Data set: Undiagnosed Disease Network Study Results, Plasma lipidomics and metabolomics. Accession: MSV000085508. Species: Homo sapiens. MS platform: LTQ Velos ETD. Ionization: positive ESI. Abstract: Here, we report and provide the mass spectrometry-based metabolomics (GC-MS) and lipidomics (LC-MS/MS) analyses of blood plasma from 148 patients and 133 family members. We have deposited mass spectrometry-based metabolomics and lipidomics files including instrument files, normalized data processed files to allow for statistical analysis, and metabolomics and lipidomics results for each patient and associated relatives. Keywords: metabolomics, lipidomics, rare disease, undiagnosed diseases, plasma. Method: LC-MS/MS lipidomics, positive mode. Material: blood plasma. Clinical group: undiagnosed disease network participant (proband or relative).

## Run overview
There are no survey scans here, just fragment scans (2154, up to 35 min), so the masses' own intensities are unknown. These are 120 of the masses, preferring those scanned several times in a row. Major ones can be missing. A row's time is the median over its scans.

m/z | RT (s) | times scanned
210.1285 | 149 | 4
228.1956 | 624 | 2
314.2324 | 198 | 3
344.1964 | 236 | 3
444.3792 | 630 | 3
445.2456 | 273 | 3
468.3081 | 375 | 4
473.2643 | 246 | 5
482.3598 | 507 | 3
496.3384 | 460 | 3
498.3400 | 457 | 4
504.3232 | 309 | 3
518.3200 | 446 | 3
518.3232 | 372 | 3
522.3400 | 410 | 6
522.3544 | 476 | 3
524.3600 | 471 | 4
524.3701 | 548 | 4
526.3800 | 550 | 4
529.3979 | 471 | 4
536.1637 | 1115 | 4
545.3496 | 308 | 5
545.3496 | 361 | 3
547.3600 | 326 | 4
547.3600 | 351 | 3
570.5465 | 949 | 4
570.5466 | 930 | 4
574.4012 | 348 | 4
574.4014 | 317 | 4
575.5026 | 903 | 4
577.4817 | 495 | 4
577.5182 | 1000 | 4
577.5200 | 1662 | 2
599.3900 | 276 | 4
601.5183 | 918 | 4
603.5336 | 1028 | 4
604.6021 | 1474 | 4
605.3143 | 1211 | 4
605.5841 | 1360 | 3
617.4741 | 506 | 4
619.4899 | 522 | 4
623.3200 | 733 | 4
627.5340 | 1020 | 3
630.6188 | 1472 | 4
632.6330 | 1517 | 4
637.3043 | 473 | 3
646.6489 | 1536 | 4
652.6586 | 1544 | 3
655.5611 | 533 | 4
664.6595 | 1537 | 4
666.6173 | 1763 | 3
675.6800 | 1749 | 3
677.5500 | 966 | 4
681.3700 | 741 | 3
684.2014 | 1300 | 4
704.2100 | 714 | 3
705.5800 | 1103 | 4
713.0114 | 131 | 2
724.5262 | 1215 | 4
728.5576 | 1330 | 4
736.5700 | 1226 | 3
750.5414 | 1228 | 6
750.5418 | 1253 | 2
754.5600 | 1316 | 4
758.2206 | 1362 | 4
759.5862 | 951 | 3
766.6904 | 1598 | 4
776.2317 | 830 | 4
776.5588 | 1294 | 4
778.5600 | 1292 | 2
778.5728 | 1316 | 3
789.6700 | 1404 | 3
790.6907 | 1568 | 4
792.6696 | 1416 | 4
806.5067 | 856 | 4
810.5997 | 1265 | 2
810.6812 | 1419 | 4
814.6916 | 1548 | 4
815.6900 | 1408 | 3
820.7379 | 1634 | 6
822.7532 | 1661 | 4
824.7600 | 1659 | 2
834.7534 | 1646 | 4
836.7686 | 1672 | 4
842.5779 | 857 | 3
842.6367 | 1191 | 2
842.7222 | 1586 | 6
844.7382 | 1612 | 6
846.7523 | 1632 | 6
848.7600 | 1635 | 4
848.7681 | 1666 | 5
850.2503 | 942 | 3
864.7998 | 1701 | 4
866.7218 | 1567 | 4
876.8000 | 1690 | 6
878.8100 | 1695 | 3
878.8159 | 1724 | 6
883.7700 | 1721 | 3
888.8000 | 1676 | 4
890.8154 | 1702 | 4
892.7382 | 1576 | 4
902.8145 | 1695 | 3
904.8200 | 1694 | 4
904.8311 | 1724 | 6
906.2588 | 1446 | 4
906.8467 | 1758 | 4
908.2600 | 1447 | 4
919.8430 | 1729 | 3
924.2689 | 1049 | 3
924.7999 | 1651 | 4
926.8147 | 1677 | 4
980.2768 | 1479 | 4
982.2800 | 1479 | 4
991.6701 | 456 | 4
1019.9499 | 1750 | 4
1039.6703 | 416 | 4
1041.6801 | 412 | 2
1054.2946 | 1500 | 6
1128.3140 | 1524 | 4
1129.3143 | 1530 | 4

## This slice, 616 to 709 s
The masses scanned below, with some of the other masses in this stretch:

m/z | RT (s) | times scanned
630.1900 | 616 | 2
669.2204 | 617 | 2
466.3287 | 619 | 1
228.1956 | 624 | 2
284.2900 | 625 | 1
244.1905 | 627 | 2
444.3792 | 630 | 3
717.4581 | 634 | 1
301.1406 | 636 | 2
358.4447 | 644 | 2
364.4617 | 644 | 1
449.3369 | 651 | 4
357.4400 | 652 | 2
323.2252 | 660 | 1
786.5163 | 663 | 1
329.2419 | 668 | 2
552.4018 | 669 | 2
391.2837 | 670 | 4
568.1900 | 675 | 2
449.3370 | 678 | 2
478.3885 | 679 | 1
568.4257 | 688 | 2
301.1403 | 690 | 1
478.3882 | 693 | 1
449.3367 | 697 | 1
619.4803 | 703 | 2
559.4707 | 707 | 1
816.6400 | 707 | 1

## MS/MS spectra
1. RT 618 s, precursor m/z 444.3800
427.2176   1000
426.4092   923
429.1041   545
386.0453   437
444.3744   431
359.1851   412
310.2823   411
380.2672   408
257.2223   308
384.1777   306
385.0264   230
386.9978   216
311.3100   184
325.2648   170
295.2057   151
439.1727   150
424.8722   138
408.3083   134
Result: Reads as siloxane background ion. A better scan would help confirm this. Estimated probability 0.92.

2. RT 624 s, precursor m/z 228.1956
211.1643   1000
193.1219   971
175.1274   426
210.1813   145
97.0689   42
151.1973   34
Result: Composition C13H26NO2+; not identified further. A better scan would help confirm this. Much of the strong signal is not assigned to this ion.

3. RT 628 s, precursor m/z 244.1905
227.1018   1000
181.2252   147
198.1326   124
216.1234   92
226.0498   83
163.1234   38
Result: Composition C13H26NO3+; not identified further. A better scan would help confirm this. Much of the strong signal is not assigned to this ion.

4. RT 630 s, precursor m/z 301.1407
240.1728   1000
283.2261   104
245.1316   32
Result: Composition C16H22NaO4+; not identified further. This ion alone may not settle the call. Much of the strong signal is not assigned to this ion.

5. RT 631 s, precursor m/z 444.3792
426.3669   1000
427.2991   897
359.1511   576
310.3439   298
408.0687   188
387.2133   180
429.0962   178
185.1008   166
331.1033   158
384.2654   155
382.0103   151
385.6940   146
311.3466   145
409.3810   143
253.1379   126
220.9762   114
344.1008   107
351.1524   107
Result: Reads as siloxane background ion. A better scan would help confirm this. Estimated probability 0.93.

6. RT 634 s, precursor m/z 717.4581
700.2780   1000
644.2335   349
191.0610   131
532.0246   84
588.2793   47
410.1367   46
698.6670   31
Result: Best ion formula, uncertain: C42H61N4O6+. A better scan would help confirm this. Much of the strong signal is not assigned to this ion.

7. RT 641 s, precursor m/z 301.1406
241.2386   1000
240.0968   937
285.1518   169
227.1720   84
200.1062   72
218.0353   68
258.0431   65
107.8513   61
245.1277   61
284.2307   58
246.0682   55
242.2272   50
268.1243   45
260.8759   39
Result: Best ion formula, uncertain: C16H22NaO4+. A better scan would help confirm this.

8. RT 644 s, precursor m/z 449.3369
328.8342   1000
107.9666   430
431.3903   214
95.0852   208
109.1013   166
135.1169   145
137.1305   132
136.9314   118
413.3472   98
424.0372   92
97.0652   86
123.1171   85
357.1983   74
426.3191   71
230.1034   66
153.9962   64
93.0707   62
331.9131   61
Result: Best ion formula, uncertain: C26H45N2O4+. A better scan would help confirm this.

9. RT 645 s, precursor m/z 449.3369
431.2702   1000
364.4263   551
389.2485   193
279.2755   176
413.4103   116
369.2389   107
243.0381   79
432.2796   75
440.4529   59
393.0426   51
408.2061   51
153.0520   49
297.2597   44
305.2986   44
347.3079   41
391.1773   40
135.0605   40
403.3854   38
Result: Best ion formula, uncertain: C26H45N2O4+. A better scan would help confirm this. Much of the strong signal is not assigned to this ion.

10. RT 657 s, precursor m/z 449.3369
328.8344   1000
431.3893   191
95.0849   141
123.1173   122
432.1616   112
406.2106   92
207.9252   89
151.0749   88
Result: Best ion formula, uncertain: C26H45N2O4+. A better scan would help confirm this.

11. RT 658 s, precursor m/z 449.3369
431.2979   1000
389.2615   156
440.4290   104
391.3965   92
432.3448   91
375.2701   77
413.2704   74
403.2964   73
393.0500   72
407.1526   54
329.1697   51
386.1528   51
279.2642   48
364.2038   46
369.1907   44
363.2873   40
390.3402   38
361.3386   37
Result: Best ion formula, uncertain: C26H45N2O4+. A better scan would help confirm this. Much of the strong signal is not assigned to this ion.

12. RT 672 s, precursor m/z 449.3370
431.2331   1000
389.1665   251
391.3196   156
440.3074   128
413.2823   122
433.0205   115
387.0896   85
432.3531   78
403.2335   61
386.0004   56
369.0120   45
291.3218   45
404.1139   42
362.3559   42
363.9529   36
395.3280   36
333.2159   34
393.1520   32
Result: Best ion formula, uncertain: C26H45N2O4+. A better scan would help confirm this. Much of the strong signal is not assigned to this ion.

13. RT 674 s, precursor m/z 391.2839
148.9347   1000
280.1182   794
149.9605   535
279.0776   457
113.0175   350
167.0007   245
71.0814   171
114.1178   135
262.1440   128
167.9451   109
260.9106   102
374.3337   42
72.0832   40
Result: Best ion formula, uncertain: C24H39O4+. A better scan would help confirm this. Much of the strong signal is not assigned to this ion.

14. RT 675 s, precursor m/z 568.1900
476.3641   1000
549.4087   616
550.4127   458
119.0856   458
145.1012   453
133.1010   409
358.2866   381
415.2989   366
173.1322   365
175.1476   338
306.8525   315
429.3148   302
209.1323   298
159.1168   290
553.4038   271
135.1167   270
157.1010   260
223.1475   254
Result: Reads as siloxane background ion. A better scan would help confirm this. Estimated probability 0.92.

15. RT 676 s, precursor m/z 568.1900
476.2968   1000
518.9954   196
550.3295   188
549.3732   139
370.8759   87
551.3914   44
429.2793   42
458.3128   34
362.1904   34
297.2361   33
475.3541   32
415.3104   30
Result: Reads as siloxane background ion. A better scan would help confirm this. Estimated probability 0.91.

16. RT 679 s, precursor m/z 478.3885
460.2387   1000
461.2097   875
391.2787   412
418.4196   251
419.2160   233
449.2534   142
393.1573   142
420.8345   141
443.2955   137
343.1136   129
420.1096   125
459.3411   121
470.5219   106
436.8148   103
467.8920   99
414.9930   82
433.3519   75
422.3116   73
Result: Best ion formula, uncertain: C29H52NO4+. Much of the strong signal is not assigned to this ion.

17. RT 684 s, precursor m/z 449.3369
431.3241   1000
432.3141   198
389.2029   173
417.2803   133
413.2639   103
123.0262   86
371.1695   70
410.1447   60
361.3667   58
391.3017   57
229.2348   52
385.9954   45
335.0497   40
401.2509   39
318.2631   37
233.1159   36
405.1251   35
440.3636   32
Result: Best ion formula, uncertain: C26H45N2O4+.

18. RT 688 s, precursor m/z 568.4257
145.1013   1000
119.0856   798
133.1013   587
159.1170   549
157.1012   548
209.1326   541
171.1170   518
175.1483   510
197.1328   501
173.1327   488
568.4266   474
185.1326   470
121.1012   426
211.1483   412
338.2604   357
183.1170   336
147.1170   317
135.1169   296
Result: Candidate ion formulas, none certain: C38H54N3O+, score 0.14. By mass alone: 173.1327 C13H17+, 171.1170 C13H15+, 159.1170 C12H15+, 157.1012 C12H13+, 147.1170 C11H15+, 145.1013 C11H13+, 135.1169 C10H15+, 133.1013 C10H13+, 121.1012 C9H13+, 119.0856 C9H11+.

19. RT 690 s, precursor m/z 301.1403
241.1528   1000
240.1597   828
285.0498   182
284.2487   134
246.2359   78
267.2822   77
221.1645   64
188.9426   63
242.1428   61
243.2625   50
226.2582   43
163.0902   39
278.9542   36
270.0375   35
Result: Composition C16H22NaO4+; not identified further. This ion alone may not settle the call. Much of the strong signal is not assigned to this ion.

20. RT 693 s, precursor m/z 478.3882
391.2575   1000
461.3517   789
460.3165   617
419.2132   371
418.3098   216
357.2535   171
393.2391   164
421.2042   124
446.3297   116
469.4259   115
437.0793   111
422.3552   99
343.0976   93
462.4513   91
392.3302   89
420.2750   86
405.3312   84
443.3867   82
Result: Best ion formula, uncertain: C29H52NO4+. Much of the strong signal is not assigned to this ion.

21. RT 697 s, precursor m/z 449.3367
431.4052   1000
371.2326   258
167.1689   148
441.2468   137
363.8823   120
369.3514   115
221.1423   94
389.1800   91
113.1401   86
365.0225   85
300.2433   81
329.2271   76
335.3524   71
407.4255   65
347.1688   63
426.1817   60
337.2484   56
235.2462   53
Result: Best ion formula, uncertain: C26H45N2O4+. A better scan would help confirm this. Much of the strong signal is not assigned to this ion.

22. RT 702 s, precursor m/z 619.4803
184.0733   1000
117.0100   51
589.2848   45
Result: Fragments are those of a sphingomyelin. Mass fits SM 28:1;O2, C33H67N2O6P, as [M+H]+. Only the total of carbons and double bonds is known.
Peak formulas, by exact mass:
184.0733 C5H15NO4P+

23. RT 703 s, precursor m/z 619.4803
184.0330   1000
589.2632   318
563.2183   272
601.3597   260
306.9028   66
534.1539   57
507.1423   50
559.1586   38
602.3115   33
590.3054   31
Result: Composition C33H68N2O6P+; not identified further. A better scan would help confirm this. Much of the strong signal is not assigned to this ion.

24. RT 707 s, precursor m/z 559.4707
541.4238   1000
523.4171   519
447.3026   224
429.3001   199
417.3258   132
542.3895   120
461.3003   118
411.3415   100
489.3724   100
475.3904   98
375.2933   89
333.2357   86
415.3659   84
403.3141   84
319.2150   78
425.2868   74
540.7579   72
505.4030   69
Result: Best ion formula, uncertain: C36H63O4+. A better scan would help confirm this. Much of the strong signal is not assigned to this ion.

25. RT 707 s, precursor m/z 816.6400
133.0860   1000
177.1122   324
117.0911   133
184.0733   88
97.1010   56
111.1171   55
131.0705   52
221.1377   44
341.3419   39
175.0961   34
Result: Likely formula C42H86O13 ([M+NH4]+, ion C42H90NO13+). Estimated probability 0.93.
Peak formulas, by exact mass:
97.1010 C7H13+
111.1171 C8H15+
117.0911 C6H13O2+
131.0705 C6H11O3+
133.0860 C6H13O3+
177.1122 C8H17O4+
221.1377 C10H21O5+
Candidates for C42H86O13 [M+NH4]+, with the chance of each:
CCCCCCCCCCCCCCCCCCOCCOCCOCCOCCOCCOCCOCCOCCOCCOCCOCCOCCO: 49%
other: 51%

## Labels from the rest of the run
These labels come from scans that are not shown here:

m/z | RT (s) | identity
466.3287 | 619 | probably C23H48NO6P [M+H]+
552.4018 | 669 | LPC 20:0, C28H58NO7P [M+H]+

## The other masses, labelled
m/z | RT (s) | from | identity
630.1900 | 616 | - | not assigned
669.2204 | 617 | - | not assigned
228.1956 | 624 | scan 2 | probably C13H26NO2+ (the spectrum may be mixed)
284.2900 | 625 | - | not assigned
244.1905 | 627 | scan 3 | probably C13H26NO3+ (the spectrum may be mixed)
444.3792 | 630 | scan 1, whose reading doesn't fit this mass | not assigned
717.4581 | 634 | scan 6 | tentatively C42H61N4O6+ (the spectrum may be mixed)
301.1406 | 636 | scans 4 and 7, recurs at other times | probably C16H22NaO4+ (the spectrum may be mixed) (perhaps background, or a peak's tail)
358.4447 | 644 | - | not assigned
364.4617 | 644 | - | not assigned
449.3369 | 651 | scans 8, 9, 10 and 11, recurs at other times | tentatively C26H45N2O4+ (perhaps background, or a peak's tail)
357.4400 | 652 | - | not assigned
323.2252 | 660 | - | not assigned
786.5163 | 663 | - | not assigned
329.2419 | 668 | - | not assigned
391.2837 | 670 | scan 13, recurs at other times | tentatively C24H39O4+ (the spectrum may be mixed) (perhaps background, or a peak's tail)
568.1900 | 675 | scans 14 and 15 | probably a siloxane background ion
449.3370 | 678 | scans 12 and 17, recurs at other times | tentatively C26H45N2O4+ (the spectrum may be mixed) (perhaps background, or a peak's tail)
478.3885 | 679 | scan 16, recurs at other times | tentatively C29H52NO4+ (the spectrum may be mixed) (perhaps background, or a peak's tail)
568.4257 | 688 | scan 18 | not assigned
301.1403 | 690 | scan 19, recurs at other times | probably C16H22NaO4+ (the spectrum may be mixed) (perhaps background, or a peak's tail)
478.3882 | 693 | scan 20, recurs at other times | tentatively C29H52NO4+ (the spectrum may be mixed) (perhaps background, or a peak's tail)
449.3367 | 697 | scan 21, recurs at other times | tentatively C26H45N2O4+ (the spectrum may be mixed) (perhaps background, or a peak's tail)
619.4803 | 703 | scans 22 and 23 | SM 28:1;O2, C33H67N2O6P [M+H]+
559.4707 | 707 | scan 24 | tentatively C36H63O4+ (the spectrum may be mixed)
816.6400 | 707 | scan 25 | probably C42H86O13 [M+NH4]+